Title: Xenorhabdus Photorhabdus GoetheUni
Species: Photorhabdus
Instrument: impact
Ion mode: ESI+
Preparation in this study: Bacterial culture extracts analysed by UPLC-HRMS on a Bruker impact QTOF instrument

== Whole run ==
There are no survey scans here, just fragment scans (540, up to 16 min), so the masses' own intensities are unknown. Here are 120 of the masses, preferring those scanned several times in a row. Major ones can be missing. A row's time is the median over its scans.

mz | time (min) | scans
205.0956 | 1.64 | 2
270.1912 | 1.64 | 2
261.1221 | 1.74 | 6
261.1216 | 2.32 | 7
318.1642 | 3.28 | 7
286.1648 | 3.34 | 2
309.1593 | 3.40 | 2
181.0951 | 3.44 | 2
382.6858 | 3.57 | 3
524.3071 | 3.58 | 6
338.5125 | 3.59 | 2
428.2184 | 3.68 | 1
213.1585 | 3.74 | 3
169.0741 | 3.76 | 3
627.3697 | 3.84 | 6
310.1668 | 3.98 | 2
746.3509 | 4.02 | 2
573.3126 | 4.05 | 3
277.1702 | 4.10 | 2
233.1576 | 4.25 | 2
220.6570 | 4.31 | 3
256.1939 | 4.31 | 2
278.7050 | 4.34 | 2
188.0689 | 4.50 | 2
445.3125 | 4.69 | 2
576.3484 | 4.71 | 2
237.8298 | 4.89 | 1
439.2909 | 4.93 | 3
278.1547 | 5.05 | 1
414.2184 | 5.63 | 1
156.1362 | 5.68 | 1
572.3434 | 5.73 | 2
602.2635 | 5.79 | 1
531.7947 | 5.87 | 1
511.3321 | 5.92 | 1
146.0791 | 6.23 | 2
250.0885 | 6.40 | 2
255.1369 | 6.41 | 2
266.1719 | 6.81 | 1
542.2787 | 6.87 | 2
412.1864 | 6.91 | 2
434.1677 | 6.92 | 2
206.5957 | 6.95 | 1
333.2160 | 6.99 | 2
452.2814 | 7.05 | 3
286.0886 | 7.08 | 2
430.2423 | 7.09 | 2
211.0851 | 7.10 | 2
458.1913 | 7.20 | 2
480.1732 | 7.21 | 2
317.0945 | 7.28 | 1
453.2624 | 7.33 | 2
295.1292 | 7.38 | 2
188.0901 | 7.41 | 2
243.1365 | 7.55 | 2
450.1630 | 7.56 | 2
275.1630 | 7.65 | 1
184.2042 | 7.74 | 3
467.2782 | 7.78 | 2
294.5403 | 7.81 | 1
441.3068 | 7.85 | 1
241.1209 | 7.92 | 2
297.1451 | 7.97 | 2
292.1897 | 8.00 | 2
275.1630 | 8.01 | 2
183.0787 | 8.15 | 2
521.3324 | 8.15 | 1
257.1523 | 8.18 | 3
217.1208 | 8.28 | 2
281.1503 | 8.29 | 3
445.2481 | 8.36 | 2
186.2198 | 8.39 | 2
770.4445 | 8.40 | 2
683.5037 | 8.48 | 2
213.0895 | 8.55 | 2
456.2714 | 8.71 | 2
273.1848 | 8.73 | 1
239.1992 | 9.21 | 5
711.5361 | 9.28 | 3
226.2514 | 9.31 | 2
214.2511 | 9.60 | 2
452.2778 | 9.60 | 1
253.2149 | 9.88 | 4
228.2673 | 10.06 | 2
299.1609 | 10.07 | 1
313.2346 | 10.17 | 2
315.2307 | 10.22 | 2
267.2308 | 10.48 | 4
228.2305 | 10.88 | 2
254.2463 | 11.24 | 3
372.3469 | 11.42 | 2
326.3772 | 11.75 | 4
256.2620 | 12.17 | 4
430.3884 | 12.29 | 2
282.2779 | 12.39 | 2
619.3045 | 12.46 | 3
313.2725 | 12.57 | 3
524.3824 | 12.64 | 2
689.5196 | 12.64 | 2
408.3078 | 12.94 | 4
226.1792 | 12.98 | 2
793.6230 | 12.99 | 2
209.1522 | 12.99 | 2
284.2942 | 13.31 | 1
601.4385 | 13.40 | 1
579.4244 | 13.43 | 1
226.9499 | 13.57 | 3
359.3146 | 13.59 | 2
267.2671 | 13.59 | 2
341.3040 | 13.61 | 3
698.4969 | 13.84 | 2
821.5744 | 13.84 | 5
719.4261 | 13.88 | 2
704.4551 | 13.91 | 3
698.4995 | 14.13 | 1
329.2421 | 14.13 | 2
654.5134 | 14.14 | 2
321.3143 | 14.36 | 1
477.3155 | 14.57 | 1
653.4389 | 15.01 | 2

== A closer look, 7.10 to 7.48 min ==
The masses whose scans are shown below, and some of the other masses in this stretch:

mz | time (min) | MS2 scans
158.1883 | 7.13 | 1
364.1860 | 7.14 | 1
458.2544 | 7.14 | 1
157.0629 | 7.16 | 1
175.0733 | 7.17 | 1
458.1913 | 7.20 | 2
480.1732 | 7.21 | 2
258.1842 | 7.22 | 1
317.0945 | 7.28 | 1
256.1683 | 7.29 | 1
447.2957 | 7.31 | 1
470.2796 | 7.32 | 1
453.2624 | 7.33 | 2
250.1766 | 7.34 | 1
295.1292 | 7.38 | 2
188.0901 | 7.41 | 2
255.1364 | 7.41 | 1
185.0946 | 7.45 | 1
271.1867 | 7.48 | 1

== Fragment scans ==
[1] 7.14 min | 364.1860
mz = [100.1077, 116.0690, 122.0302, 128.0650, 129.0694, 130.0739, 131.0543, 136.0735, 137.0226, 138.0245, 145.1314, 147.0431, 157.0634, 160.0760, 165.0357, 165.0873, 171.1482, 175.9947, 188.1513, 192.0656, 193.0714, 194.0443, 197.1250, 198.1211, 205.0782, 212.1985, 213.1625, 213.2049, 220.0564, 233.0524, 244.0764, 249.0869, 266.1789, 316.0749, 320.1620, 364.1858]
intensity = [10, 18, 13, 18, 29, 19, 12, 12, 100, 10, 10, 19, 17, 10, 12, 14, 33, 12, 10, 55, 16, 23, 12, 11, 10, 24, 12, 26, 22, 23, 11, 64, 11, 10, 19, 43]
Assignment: Neutral losses: C6H8O6 to 188.1513. Fragments with one fitting formula: 116.0690 C5H10NO2+. Candidate ion formulas, none certain: C18H26N3O5+ 0.18. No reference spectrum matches.

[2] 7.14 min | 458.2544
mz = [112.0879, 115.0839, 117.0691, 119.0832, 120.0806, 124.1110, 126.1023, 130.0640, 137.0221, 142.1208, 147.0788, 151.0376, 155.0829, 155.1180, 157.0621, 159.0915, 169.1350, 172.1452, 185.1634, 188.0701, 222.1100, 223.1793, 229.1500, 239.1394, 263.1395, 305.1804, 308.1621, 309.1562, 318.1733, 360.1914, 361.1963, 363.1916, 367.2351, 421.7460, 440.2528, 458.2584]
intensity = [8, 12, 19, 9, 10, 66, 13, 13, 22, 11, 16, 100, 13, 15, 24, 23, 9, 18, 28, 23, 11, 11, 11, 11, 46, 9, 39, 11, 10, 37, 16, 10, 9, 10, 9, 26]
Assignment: Fragments with one fitting formula: 155.1180 C8H15N2O+, 115.0839 C5H11N2O+. Candidate ion formulas, none certain: C27H32N5O2+ 0.09. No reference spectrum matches.

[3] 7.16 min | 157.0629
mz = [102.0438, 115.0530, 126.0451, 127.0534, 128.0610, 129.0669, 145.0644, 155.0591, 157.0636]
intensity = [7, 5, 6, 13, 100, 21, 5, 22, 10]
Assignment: Ion formula C11H9O+; adduct and structure open. Estimated probability 1.00.
Peaks: 127.0534 C10H7+ (CH2O lost) | 115.0530 C9H7+ (C2H2O lost)

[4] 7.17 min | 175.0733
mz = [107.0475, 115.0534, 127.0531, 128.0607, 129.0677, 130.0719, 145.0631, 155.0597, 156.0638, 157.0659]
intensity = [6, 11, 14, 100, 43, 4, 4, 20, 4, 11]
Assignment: Best ion formula, uncertain: C11H11O2+. A better scan would help confirm this. Estimated probability 0.70.
Peaks: 145.0631 C10H9O+ (CH2O lost) | 129.0677 C10H9+ (CH2O2 lost) | 127.0531 C10H7+ (CH4O2 lost) | 115.0534 C9H7+ (C2H4O2 lost) | 107.0475 C7H7O+ (C4H4O lost)

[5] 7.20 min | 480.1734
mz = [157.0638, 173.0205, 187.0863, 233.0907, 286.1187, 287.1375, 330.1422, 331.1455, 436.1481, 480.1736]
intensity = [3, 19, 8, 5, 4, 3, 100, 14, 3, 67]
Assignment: C23H27N3NaO7+; most likely C23H27N3O7 as [M+Na]+. No structure assigned. This ion alone may not settle the call. Estimated probability 0.88.
Peaks: 480.1736 C23H27N3NaO7+ precursor | 187.0863 C11H11N2O+

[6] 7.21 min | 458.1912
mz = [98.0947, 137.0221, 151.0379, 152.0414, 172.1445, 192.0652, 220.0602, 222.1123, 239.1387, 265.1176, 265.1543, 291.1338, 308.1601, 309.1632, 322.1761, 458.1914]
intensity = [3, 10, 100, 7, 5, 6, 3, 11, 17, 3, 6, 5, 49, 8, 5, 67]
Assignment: Comes out with scan 5, and the two masses fit one molecule, C23H27N3O7, as [M+Na]+ there and [M+H]+ here. The ion is then C23H28N3O7+.
Peaks: 458.1914 C23H28N3O7+ precursor | 222.1123 C12H16NO3+ | 192.0652 C10H10NO3+ | 151.0379 C8H7O3+ | 137.0221 C7H5O3+
Candidates for C23H27N3O7 [M+H]+, with the chance of each: COc1cccc(C(=O)NCCCCNC(=O)C2N=C(c3cccc(O)c3O)OC2C)c1O (in silico), p=0.11 | none of these, p=0.89

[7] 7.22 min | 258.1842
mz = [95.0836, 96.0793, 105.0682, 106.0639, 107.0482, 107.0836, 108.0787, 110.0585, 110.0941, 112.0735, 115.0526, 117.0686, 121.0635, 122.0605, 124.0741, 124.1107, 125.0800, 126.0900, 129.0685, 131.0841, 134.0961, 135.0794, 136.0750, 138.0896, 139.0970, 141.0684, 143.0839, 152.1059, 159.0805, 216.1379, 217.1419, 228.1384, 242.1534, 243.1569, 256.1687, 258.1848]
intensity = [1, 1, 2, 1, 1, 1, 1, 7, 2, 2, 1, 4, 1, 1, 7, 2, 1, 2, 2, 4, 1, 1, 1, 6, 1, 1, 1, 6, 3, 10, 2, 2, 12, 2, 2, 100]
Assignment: Neutral losses: C3H6 to 216.1379. Candidate ion formulas, none certain: C17H24NO+ 0.88. Under C17H24NO+: peaks explained: 242.1534 C16H20NO+, 228.1384 C15H18NO+, 216.1379 C14H18NO+, 159.0805 C11H11O+, 152.1059 C9H14NO+, 143.0839 C11H11+, 141.0684 C11H9+, 138.0896 C8H12NO+, 136.0750 C8H10NO+, 135.0794 C9H11O+, 134.0961 C9H12N+, 131.0841 C10H11+, 129.0685 C10H9+, 126.0900 C7H12NO+, 124.1107 C8H14N+, 124.0741 C7H10NO+, 122.0605 C7H8NO+, 121.0635 C8H9O+, 117.0686 C9H9+, 115.0526 C9H7+, 112.0735 C6H10NO+, 110.0941 C7H12N+, 110.0585 C6H8NO+, 108.0787 C7H10N+, 107.0836 C8H11+, 107.0482 C7H7O+, 106.0639 C7H8N+, 105.0682 C8H9+, 96.0793 C6H10N+, 95.0836 C7H11+. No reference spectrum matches.

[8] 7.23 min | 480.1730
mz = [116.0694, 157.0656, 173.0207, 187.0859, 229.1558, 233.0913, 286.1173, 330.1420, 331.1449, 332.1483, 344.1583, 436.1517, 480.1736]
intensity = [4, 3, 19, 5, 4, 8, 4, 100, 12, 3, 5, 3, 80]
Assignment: C23H27N3NaO7+; most likely C23H27N3O7 as [M+Na]+. No structure assigned. Estimated probability 0.87. Likely class: Benzene and substituted derivatives. This ion alone may not settle the call.
Peaks: 480.1736 C23H27N3NaO7+ precursor | 187.0859 C11H11N2O+ | 116.0694 C5H10NO2+

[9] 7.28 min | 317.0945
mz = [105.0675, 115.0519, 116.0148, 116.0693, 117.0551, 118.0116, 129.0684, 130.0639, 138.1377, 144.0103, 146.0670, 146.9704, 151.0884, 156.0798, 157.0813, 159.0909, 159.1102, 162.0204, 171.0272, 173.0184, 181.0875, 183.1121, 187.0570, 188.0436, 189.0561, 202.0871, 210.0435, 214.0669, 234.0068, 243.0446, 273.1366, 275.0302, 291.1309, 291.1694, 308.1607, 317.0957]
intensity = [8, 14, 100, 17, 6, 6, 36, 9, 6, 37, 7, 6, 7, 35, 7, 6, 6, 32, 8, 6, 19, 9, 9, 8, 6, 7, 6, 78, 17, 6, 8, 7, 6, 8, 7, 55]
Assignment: Candidate ion formulas, none certain: C16H17N2O3S+ 0.75. The first would be C16H16N2O3S as [M+H]+. Under C16H17N2O3S+: assigned ions: 243.0446 C14H11O2S+, 214.0669 C13H12NS+, 189.0561 C8H13O3S+, 187.0570 C12H11S+, 162.0204 C5H8NO3S+, 159.0909 C10H11N2+, 156.0798 C11H10N+, 144.0103 C5H6NO2S+, 130.0639 C9H8N+, 129.0684 C10H9+, 117.0551 C5H9O3+, 116.0693 C5H10NO2+, 116.0148 C4H6NOS+, 115.0519 C9H7+, 105.0675 C8H9+. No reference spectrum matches.

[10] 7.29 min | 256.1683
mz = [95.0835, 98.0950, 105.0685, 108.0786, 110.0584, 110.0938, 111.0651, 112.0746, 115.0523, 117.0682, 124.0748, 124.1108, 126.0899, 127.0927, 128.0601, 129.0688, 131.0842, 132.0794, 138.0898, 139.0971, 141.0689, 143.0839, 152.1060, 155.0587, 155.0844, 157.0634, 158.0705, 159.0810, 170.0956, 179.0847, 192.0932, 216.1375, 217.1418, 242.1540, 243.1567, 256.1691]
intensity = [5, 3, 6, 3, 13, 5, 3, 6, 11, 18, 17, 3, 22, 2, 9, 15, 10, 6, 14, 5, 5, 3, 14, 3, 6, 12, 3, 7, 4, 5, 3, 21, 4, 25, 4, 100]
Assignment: Ion formula C17H22NO+; adduct and structure open. Estimated probability 1.00.
Peaks: 256.1691 C17H22NO+ precursor | 242.1540 C16H20NO+ (CH2 lost) | 216.1375 C14H18NO+ (C3H4 lost) | 179.0847 C14H11+ | 170.0956 C12H12N+ (C5H10O lost) | 157.0634 C11H9O+ (C6H13N lost) | 155.0844 C12H11+ (C5H11NO lost) | 152.1060 C9H14NO+ (C8H8 lost) | 143.0839 C11H11+ (C6H11NO lost) | 141.0689 C11H9+ (C6H13NO lost) | 138.0898 C8H12NO+ (C9H10 lost) | 132.0794 C9H10N+ (C8H12O lost) | 131.0842 C10H11+ (C7H11NO lost) | 129.0688 C10H9+ (C7H13NO lost) | 126.0899 C7H12NO+ (C10H10 lost) | 124.1108 C8H14N+ (C9H8O lost) | 124.0748 C7H10NO+ (C10H12 lost) | 117.0682 C9H9+ (C8H13NO lost) | 115.0523 C9H7+ (C8H15NO lost) | 112.0746 C6H10NO+ (C11H12 lost) | 110.0938 C7H12N+ (C10H10O lost) | 110.0584 C6H8NO+ (C11H14 lost) | 108.0786 C7H10N+ (C10H12O lost) | 105.0685 C8H9+ (C9H13NO lost) | 98.0950 C6H12N+ (C11H10O lost) | 95.0835 C7H11+ (C10H11NO lost)

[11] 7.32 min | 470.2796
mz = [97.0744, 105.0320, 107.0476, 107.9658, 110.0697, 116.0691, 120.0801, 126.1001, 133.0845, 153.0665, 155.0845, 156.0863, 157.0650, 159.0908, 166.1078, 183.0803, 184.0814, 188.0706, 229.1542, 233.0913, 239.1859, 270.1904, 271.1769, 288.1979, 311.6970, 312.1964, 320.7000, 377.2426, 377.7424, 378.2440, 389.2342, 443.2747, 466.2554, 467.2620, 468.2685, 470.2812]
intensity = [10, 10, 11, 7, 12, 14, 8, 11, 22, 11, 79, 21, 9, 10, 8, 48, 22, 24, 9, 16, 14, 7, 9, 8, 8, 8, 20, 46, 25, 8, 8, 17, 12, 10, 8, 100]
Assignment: Fragments with one fitting formula: 155.0845 C12H11+, 120.0801 C8H10N+, 116.0691 C5H10NO2+. No formula scored well. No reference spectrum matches.

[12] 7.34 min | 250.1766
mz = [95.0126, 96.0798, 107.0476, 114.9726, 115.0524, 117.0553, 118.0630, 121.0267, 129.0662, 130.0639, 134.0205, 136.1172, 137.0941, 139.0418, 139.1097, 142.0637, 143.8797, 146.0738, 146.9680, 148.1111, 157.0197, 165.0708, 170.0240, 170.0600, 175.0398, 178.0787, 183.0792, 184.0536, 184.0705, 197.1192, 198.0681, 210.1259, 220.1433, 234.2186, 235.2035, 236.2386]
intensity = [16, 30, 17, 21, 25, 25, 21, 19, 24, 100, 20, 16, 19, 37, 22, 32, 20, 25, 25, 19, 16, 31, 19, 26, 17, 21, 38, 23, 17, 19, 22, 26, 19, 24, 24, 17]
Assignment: Fragments with one fitting formula: 148.1111 C10H14N+. No formula scored well. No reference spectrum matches.

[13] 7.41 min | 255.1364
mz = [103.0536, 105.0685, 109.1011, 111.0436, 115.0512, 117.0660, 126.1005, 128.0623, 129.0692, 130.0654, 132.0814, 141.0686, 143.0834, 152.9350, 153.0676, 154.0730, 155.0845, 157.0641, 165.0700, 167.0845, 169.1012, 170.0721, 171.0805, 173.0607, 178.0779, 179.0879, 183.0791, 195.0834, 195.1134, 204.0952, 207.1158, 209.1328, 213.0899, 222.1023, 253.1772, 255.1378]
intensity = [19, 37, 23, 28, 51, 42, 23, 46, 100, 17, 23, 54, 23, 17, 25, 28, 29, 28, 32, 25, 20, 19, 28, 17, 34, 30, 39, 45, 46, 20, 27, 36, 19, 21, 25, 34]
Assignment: Ion formula C17H19O2+; adduct and structure open. Estimated probability 1.00.
Peaks: 255.1378 C17H19O2+ precursor | 213.0899 C14H13O2+ (C3H6 lost) | 209.1328 C16H17+ (CH2O2 lost) | 207.1158 C16H15+ (CH4O2 lost) | 195.1134 C15H15+ (C2H4O2 lost) | 183.0791 C13H11O+ (C4H8O lost) | 171.0805 C12H11O+ (C5H8O lost) | 169.1012 C13H13+ (C4H6O2 lost) | 167.0845 C13H11+ (C4H8O2 lost) | 165.0700 C13H9+ (C4H10O2 lost) | 157.0641 C11H9O+ (C6H10O lost) | 155.0845 C12H11+ (C5H8O2 lost) | 153.0676 C12H9+ (C5H10O2 lost) | 143.0834 C11H11+ (C6H8O2 lost) | 141.0686 C11H9+ (C6H10O2 lost) | 129.0692 C10H9+ (C7H10O2 lost) | 111.0436 C6H7O2+ (C11H12 lost) | 109.1011 C8H13+ (C9H6O2 lost) | 105.0685 C8H9+ (C9H10O2 lost) | 103.0536 C8H7+ (C9H12O2 lost)

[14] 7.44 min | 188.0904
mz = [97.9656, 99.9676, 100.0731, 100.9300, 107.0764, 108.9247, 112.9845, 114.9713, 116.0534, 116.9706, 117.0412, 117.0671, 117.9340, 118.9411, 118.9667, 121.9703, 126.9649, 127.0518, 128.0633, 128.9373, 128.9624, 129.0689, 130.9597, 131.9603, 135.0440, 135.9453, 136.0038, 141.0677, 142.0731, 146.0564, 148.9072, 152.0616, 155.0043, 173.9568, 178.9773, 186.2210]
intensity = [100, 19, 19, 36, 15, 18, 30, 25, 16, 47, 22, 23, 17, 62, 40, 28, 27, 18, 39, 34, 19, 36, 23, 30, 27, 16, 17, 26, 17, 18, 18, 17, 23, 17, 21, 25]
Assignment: Best ion formula, uncertain: C8H14NO4+. This spectrum alone may not be enough to confirm it. Much of the strong signal is not assigned to this ion.

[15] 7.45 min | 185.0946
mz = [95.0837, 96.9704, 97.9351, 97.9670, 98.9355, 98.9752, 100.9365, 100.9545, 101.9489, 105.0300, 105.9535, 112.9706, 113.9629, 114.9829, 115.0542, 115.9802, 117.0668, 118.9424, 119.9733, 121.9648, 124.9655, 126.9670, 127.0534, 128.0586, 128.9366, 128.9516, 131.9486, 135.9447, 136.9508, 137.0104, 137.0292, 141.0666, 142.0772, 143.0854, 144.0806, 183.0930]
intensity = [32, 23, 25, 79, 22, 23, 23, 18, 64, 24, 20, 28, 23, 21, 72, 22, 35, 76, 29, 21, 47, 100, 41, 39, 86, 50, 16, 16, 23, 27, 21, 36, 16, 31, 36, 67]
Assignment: Best ion formula, uncertain: C13H13O+. A better scan would help confirm this. Much of the strong signal is not assigned to this ion.

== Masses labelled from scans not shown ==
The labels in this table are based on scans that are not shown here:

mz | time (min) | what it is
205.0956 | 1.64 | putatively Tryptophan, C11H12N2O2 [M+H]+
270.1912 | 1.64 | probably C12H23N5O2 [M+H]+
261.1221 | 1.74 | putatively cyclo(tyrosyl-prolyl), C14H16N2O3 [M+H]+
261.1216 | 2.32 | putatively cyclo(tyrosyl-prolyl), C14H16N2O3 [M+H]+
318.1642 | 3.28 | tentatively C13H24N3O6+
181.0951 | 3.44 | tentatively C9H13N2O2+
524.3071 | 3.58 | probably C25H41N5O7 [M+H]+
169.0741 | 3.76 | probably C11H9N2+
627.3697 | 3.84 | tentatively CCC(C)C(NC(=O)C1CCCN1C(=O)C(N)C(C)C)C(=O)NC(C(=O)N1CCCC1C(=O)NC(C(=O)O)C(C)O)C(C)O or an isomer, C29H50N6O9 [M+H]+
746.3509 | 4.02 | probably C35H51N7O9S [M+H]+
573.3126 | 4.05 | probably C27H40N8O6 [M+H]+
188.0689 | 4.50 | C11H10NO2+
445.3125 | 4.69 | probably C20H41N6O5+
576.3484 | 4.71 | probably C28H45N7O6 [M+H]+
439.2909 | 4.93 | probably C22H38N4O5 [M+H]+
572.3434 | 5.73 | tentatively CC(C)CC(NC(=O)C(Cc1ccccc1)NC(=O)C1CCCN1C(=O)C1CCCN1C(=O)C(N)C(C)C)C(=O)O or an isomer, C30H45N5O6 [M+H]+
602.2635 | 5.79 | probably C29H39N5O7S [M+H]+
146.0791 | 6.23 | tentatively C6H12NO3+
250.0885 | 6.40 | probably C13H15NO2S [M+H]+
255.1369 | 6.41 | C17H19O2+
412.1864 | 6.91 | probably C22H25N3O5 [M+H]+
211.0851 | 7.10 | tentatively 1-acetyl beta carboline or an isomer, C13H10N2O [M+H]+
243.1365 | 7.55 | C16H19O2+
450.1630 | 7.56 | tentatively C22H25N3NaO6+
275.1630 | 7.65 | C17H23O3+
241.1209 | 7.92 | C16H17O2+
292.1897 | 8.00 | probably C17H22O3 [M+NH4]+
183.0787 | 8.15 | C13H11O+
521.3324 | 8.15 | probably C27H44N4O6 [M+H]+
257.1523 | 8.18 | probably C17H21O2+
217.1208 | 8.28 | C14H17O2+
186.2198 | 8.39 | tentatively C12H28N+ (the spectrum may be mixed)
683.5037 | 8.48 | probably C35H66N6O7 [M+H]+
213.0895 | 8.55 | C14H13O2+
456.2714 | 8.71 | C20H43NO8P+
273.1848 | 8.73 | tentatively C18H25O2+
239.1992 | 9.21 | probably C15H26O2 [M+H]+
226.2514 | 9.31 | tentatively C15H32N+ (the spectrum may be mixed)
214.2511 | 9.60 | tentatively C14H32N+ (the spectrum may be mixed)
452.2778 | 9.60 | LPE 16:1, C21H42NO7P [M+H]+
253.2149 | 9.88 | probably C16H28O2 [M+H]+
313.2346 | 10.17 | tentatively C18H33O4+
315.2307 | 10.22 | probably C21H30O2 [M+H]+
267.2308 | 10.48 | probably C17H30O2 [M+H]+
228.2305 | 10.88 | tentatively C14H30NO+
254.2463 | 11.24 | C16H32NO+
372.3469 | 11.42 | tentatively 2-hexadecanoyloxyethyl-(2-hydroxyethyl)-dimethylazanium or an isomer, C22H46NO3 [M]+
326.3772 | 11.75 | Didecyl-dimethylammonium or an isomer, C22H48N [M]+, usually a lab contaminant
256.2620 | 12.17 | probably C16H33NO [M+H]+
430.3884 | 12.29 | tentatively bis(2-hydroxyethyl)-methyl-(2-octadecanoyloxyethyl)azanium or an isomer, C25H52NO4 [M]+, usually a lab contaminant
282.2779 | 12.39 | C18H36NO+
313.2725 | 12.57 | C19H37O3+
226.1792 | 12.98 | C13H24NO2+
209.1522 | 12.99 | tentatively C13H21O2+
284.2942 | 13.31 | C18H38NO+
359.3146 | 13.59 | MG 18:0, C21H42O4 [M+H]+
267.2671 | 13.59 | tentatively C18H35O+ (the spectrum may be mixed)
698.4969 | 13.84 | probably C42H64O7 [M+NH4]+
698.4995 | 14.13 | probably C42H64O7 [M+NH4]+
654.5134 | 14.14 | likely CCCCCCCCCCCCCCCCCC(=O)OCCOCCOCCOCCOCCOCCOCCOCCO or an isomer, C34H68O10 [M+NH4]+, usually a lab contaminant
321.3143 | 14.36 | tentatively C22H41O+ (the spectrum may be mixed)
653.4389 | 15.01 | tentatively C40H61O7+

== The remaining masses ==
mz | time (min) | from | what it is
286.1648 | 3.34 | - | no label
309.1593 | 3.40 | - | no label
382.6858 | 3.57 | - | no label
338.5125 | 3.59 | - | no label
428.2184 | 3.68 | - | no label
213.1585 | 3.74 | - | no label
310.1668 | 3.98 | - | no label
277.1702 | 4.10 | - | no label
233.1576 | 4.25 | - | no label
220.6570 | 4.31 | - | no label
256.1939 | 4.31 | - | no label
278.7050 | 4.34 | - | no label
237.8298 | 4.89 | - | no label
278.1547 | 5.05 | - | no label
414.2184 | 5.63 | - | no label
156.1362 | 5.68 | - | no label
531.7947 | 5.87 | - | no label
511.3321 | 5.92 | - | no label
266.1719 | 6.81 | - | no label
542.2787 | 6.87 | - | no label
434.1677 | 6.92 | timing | probably [M+Na]+ of the molecule that gives 412.1864 (C22H25N3O5)
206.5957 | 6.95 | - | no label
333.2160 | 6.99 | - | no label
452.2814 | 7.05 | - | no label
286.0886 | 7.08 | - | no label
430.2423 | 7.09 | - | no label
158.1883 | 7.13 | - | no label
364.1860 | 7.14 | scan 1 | no label
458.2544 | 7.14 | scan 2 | no label
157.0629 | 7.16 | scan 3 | C11H9O+
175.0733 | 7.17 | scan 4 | tentatively C11H11O2+
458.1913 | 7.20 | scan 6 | probably C23H27N3O7 [M+H]+
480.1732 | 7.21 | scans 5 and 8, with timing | probably [M+Na]+ of the molecule that gives 458.1913 (C23H27N3O7)
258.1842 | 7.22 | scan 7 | no label
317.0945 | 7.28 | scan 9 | no label
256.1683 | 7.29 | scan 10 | C17H22NO+
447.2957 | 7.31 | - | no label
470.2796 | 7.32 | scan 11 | no label
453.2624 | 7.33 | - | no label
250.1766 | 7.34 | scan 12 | no label
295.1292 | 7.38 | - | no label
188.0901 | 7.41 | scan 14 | tentatively C8H14NO4+ (the spectrum may be mixed)
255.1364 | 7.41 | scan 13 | C17H19O2+
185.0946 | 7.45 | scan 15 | tentatively C13H13O+ (the spectrum may be mixed)
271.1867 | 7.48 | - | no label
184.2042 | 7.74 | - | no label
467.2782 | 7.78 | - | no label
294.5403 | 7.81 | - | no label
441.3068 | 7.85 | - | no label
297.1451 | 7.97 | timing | probably [M+Na]+ of the molecule that gives 292.1897 (C17H22O3)
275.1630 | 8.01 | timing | probably [M+H]+ of the molecule that gives 292.1897 (C17H22O3)
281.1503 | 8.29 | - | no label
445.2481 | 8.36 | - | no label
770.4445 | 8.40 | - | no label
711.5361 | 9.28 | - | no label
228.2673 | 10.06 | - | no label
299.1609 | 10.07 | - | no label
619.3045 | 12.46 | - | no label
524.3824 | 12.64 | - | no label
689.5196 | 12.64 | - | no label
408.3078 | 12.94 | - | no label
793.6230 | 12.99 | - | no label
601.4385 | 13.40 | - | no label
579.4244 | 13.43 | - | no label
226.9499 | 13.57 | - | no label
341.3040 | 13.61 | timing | probably [M+H-H2O]+ of the molecule that gives 359.3146 (MG 18:0)
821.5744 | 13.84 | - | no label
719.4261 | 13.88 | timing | probably [M+K]+ of the molecule that gives 698.4969 (C42H64O7)
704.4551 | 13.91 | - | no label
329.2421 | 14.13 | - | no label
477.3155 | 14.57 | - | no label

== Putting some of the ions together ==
- At 6.91 min, 2 masses probably come from one molecule, C22H25N3O5: 412.1864 [M+H]+ and 434.1677 [M+Na]+.
- At 7.20 min, 2 masses probably come from one molecule, C23H27N3O7: 458.1913 [M+H]+ and 480.1732 [M+Na]+.
- At 8.00 min, 3 masses probably come from one molecule, C17H22O3: 292.1897 [M+NH4]+, 275.1630 [M+H]+ and 297.1451 [M+Na]+.
- At 13.59 min, 2 masses probably come from one molecule, MG 18:0 (C21H42O4): 359.3146 [M+H]+ and 341.3040 [M+H-H2O]+.
- At 13.84 min, 2 masses probably come from one molecule, C42H64O7: 698.4969 [M+NH4]+ and 719.4261 [M+K]+.